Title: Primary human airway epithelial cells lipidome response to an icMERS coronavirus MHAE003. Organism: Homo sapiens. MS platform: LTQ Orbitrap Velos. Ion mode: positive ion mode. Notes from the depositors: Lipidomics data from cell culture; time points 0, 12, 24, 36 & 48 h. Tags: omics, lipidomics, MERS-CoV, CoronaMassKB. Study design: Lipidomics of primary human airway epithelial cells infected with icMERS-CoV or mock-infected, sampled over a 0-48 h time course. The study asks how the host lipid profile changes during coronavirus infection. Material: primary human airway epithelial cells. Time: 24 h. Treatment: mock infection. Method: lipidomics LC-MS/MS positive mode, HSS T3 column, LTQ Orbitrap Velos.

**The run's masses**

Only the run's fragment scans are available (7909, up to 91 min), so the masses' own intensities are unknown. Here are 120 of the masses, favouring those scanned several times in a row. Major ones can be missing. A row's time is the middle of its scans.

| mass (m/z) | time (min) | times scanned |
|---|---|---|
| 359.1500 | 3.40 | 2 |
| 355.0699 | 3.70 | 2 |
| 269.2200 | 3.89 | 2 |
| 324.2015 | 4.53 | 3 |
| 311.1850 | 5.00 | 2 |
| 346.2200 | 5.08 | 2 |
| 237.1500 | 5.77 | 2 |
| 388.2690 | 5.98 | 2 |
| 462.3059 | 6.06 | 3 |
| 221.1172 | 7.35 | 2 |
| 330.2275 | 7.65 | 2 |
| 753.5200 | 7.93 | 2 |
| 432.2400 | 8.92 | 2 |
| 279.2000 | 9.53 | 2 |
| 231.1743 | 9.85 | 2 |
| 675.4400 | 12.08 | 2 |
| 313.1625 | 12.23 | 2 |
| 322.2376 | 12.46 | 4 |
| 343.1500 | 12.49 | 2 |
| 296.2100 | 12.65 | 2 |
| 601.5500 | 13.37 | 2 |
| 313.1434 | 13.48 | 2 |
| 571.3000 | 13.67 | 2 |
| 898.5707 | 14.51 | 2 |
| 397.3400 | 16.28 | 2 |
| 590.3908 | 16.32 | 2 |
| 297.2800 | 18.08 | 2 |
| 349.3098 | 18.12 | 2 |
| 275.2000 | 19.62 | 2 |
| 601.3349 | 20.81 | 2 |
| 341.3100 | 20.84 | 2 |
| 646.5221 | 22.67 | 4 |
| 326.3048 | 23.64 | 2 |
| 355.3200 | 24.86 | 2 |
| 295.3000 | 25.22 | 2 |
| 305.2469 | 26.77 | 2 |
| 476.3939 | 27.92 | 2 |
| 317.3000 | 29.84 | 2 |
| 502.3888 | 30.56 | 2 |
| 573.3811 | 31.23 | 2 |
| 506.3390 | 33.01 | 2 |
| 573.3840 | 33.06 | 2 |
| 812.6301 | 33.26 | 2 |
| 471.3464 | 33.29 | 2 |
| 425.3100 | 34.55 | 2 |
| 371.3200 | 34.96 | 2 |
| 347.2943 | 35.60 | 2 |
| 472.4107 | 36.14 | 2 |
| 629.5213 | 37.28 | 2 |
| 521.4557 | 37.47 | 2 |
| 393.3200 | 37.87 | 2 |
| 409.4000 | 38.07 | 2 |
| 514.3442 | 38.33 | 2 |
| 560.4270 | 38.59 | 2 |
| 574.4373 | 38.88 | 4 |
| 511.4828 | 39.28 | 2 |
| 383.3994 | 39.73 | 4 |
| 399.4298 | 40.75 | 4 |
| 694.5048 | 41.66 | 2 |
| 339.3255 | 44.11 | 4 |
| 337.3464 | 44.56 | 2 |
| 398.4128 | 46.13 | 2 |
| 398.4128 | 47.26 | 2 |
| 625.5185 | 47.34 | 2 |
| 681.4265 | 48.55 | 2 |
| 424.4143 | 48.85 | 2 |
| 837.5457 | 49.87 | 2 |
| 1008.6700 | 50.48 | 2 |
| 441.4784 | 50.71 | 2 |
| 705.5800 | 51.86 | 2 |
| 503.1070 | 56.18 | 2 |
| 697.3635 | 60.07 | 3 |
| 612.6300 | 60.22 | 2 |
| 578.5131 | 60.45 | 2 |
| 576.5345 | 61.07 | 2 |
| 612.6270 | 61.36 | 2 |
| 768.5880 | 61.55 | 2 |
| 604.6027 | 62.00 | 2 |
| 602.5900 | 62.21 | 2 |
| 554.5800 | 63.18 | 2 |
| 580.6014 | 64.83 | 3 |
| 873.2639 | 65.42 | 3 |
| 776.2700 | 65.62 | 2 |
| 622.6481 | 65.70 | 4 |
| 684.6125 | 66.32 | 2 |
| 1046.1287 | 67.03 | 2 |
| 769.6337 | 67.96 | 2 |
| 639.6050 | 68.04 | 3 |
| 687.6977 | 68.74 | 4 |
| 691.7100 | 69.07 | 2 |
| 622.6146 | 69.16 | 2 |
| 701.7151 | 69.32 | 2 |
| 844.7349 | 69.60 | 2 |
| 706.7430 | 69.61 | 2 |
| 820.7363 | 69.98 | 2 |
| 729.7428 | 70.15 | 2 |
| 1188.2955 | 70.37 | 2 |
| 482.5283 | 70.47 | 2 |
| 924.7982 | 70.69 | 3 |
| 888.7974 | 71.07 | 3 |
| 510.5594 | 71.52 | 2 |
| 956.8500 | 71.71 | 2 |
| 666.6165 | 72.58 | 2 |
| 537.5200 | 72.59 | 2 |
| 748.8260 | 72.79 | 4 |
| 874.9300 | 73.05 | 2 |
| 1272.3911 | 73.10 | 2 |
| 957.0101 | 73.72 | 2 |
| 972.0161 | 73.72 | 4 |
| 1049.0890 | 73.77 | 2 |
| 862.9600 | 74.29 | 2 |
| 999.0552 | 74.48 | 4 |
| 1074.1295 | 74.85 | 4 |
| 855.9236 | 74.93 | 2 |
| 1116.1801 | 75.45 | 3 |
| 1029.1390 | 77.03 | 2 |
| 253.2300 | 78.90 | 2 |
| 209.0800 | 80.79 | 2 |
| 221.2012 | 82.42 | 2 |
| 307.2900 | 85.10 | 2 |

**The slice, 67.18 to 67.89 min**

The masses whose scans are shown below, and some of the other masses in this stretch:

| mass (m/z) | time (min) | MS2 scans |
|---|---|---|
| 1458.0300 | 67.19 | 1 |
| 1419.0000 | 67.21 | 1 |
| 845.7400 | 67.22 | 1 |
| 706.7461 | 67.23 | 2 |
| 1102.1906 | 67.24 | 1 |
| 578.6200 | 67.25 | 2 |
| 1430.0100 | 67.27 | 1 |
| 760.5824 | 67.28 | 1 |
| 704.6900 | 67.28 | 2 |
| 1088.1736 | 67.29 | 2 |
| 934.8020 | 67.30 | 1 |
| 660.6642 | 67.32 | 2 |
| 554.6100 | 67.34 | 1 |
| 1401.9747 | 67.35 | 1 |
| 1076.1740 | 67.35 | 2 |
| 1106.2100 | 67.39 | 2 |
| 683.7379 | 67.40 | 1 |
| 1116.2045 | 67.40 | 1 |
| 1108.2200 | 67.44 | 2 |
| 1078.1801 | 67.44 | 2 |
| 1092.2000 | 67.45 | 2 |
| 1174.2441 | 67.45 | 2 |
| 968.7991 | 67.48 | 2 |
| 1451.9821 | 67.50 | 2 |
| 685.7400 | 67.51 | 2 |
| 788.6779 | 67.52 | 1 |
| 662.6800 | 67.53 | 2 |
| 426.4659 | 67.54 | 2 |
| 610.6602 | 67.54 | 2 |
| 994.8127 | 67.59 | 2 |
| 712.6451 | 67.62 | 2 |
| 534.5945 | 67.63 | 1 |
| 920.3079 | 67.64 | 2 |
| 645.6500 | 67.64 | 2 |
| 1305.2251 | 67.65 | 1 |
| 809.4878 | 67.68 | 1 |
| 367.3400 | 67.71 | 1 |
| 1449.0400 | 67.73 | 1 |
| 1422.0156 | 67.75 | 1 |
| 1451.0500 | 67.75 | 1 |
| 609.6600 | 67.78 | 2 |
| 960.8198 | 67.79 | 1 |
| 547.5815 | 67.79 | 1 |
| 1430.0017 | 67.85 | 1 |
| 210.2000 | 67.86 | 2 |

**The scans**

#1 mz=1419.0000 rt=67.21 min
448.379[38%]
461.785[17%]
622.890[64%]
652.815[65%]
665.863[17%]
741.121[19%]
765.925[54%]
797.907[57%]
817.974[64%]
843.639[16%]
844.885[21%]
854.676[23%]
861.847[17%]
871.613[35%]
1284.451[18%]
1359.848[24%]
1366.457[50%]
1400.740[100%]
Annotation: Ion formula probably C77H146NO17P2+. This scan alone may not settle the call. Much of the strong signal is not assigned to this ion.

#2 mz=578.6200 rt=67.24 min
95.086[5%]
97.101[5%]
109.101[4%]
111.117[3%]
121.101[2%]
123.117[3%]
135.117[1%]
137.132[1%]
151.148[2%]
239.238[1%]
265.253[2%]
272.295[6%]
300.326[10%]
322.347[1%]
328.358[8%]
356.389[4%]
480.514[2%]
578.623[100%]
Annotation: Fragments with one fitting formula: 151.148 C11H19+, 137.132 C10H17+, 135.117 C10H15+, 123.117 C9H15+, 121.101 C9H13+, 111.117 C8H15+, 109.101 C8H13+, 97.101 C7H13+, 95.086 C7H11+. Formula candidates: C39H80NO+ 0.17. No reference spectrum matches.

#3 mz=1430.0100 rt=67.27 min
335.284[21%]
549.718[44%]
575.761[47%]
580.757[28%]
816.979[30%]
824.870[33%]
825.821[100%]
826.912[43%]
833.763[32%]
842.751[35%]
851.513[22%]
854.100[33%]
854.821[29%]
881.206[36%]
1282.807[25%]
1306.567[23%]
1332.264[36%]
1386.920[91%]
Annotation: Ion formula probably C79H147O17P2+. This ion alone may not settle the call. Much of the strong signal is not assigned to this ion.

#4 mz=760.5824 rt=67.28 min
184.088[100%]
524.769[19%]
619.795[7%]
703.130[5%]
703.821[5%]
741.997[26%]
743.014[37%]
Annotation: A weak lead: PC 34:1, C42H82NO8P, [M+H]+. Confidence 0.58.

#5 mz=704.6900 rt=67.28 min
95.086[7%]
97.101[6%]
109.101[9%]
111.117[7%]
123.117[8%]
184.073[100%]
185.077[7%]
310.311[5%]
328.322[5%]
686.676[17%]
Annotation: Fragments with one fitting formula: 123.117 C9H15+, 111.117 C8H15+, 109.101 C8H13+, 97.101 C7H13+, 95.086 C7H11+. Formula: undetermined. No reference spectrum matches.

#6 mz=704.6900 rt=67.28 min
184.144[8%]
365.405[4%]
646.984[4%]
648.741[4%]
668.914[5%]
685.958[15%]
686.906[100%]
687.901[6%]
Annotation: Ion formula probably C46H90NO3+. This ion alone may not settle the call. Much of the strong signal is not assigned to this ion.

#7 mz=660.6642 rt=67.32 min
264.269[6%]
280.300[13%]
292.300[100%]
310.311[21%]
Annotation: Composition C44H86NO2+; not identified further. Confidence 1.00. Class: Sphingolipids.
Peaks: m/z 310.311 C20H40NO+ | m/z 292.300 C20H38N+ | m/z 280.300 C19H38N+ | m/z 264.269 C18H34N+

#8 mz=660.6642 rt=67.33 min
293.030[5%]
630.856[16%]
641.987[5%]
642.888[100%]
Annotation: Composition C44H86NO2+; not identified further. This scan alone may not settle the call. Much of the strong signal is not assigned to this ion.

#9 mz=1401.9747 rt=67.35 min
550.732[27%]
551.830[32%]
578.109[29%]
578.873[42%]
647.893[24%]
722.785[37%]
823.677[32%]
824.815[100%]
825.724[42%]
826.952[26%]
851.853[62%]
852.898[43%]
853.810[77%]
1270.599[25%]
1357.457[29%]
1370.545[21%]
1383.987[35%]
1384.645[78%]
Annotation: Ion formula probably C77H143O17P2+. This ion alone may not settle the call. Much of the strong signal is not assigned to this ion.

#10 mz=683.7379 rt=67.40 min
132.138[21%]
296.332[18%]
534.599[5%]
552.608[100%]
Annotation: Reads as inorganic or metal-containing ion. Confidence 0.80.

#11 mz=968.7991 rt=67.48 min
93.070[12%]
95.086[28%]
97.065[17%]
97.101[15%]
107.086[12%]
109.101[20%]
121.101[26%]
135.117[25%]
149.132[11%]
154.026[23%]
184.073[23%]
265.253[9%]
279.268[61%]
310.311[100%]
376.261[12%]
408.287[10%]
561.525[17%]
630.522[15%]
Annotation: C57H111NO8P+; most likely C57H110NO8P as [M+H]+. No structure assigned. Confidence 0.76.
Structure candidates for C57H110NO8P [M+H]+, most likely first: 10% CCCCCCCCC=CCCCCCCCC(=O)OC(COC=CCCCCCCCCCCCCCC)COP(=O)(O)OCCNC(=O)CCCCCCCCCCCCCCCCC | 90% something else
Peaks: m/z 630.522 C36H73NO5P+ | m/z 561.525 C37H69O3+ | m/z 310.311 C20H40NO+ | m/z 279.268 C19H35O+ | m/z 265.253 C18H33O+ | m/z 184.073 C5H15NO4P+ | m/z 154.026 C3H9NO4P+ | m/z 149.132 C11H17+ | m/z 135.117 C10H15+ | m/z 121.101 C9H13+ | m/z 109.101 C8H13+ | m/z 107.086 C8H11+ | m/z 97.101 C7H13+ | m/z 97.065 C6H9O+ | m/z 95.086 C7H11+ | m/z 93.070 C7H9+

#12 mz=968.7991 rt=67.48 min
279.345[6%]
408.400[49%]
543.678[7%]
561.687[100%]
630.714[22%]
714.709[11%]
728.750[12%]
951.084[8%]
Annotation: Ion formula probably C57H111NO8P+. This scan alone may not settle the call.

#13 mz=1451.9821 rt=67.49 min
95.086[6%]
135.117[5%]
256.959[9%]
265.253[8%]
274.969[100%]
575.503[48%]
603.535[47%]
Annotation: C79H146NaO17P2+; most likely C79H146O17P2 as [M+Na]+. No structure assigned. Confidence 0.79. Class: Glycerophospholipids.
Peaks: m/z 274.969 C3H10NaO9P2+ | m/z 265.253 C18H33O+ | m/z 256.959 C3H8NaO8P2+ | m/z 135.117 C10H15+ | m/z 95.086 C7H11+

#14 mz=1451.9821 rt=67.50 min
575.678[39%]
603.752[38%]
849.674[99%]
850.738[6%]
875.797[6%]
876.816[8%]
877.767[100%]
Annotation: Ion formula probably C79H146NaO17P2+. This scan alone may not settle the call. Much of the strong signal is not assigned to this ion.

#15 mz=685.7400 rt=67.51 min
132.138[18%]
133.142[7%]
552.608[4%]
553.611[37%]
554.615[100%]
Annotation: Reads as inorganic or metal-containing ion. This scan alone may not settle the call. Confidence 0.77.

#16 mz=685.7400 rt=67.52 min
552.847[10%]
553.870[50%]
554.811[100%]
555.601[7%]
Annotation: Reads as inorganic or metal-containing ion. This scan alone may not settle the call. Confidence 0.77.

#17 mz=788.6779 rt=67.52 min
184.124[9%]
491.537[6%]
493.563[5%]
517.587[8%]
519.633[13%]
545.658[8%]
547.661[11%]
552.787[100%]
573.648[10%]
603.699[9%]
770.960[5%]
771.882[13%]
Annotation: Ion formula probably C49H90NO6+. This scan alone may not settle the call. Much of the strong signal is not assigned to this ion.

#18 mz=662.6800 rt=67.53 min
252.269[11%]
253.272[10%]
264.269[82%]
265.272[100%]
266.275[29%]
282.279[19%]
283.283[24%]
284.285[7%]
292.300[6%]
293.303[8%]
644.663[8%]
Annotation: Ion formula probably C44H88NO2+.

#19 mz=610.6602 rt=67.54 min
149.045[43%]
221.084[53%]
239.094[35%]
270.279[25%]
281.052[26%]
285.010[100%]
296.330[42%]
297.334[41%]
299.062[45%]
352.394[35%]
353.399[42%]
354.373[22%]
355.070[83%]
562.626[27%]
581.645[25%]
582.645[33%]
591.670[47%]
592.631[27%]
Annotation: Formula: undetermined. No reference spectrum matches.

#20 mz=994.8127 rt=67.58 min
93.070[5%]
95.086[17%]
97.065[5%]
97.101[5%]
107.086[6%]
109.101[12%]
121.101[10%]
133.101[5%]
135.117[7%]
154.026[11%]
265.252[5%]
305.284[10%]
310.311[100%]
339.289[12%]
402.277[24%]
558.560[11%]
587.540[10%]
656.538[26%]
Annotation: C59H113NO8P+; most likely C59H112NO8P as [M+H]+. No structure assigned. Confidence 0.77.
Peaks: m/z 656.538 C38H75NO5P+ | m/z 587.540 C39H71O3+ | m/z 558.560 C38H72NO+ | m/z 402.277 C21H41NO4P+ | m/z 339.289 C21H39O3+ | m/z 310.311 C20H40NO+ | m/z 305.284 C21H37O+ | m/z 265.252 C18H33O+ | m/z 154.026 C3H9NO4P+ | m/z 135.117 C10H15+ | m/z 133.101 C10H13+ | m/z 121.101 C9H13+ | m/z 109.101 C8H13+ | m/z 107.086 C8H11+ | m/z 97.101 C7H13+ | m/z 97.065 C6H9O+ | m/z 95.086 C7H11+ | m/z 93.070 C7H9+

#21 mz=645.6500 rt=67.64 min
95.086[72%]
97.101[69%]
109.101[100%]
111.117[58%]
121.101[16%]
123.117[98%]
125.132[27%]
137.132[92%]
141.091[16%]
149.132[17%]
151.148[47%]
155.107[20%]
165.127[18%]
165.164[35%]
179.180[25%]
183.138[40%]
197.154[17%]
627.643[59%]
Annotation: Ion formula probably C44H85O2+. Confidence 0.64.
Peaks: m/z 627.643 C44H83O+ (H2O lost) | m/z 197.154 C12H21O2+ | m/z 183.138 C11H19O2+ | m/z 179.180 C13H23+ | m/z 165.164 C12H21+ | m/z 165.127 C11H17O+ | m/z 155.107 C9H15O2+ | m/z 151.148 C11H19+ | m/z 149.132 C11H17+ | m/z 141.091 C8H13O2+ | m/z 137.132 C10H17+ | m/z 125.132 C9H17+ | m/z 123.117 C9H15+ | m/z 121.101 C9H13+ | m/z 111.117 C8H15+ | m/z 109.101 C8H13+ | m/z 97.101 C7H13+ | m/z 95.086 C7H11+

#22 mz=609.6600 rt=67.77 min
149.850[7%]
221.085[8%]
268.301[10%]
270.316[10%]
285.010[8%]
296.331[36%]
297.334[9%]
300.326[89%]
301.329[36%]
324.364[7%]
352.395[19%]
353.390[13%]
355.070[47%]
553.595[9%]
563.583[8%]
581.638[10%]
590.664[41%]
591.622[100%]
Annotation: Reads as inorganic or metal-containing ion. This scan alone may not settle the call. Confidence 0.78.

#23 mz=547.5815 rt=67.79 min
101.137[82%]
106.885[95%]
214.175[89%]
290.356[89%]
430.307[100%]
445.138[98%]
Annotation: Ion formula probably C38H75O+. This scan alone may not settle the call.

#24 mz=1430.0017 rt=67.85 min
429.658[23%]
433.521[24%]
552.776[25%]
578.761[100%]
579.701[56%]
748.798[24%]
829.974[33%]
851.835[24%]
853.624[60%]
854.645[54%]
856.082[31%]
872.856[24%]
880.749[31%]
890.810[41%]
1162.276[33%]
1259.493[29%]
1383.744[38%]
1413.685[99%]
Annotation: Ion formula probably C79H147O17P2+. This ion alone may not settle the call. Much of the strong signal is not assigned to this ion.

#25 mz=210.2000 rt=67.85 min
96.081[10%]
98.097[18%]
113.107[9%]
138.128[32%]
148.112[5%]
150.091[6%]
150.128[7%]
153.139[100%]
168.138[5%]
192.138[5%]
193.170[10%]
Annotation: Formula: undetermined. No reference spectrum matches.

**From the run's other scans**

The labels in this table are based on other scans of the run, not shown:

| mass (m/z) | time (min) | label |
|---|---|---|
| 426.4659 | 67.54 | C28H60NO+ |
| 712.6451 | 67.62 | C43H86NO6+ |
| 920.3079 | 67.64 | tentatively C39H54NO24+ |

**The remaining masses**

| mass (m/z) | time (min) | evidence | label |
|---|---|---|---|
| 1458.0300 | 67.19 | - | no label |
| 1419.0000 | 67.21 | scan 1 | tentatively C77H146NO17P2+ (the spectrum may be mixed) |
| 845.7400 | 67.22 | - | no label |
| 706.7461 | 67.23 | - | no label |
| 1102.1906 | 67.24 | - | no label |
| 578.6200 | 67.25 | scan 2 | no label |
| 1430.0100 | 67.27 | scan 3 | tentatively C79H147O17P2+ (the spectrum may be mixed) |
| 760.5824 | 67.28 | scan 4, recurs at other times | tentatively PC 34:1, C42H82NO8P [M+H]+ (perhaps background, or a peak's tail) |
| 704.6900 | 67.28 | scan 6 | tentatively C46H90NO3+ (the spectrum may be mixed) |
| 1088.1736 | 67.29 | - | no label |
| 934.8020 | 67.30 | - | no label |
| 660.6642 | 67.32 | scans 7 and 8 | C44H86NO2+ |
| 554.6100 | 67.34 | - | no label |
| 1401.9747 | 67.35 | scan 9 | tentatively C77H143O17P2+ (the spectrum may be mixed) |
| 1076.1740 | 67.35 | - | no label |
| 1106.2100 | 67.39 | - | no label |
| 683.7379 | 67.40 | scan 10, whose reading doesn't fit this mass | no label |
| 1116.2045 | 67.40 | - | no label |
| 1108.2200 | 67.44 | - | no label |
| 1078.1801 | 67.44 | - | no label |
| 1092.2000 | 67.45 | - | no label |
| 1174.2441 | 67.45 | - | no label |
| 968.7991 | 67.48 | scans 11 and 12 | probably C57H110NO8P [M+H]+ |
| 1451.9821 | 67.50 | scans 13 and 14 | probably C79H146O17P2 [M+Na]+ |
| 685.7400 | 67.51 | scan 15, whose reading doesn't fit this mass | no label |
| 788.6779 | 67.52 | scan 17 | tentatively C49H90NO6+ (the spectrum may be mixed) |
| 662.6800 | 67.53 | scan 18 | tentatively C44H88NO2+ |
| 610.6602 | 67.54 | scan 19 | no label |
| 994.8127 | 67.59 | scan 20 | probably C59H112NO8P [M+H]+ |
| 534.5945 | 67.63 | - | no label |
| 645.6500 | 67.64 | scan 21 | tentatively C44H85O2+ |
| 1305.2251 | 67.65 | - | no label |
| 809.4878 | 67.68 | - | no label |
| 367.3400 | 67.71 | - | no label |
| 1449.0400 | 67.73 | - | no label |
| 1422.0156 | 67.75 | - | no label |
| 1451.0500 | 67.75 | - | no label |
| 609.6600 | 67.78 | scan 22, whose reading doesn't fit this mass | no label |
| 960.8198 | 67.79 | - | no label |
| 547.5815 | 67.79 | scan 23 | tentatively C38H75O+ |
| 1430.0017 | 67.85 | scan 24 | tentatively C79H147O17P2+ (the spectrum may be mixed) |
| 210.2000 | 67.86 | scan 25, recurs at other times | no label (perhaps background, or a peak's tail) |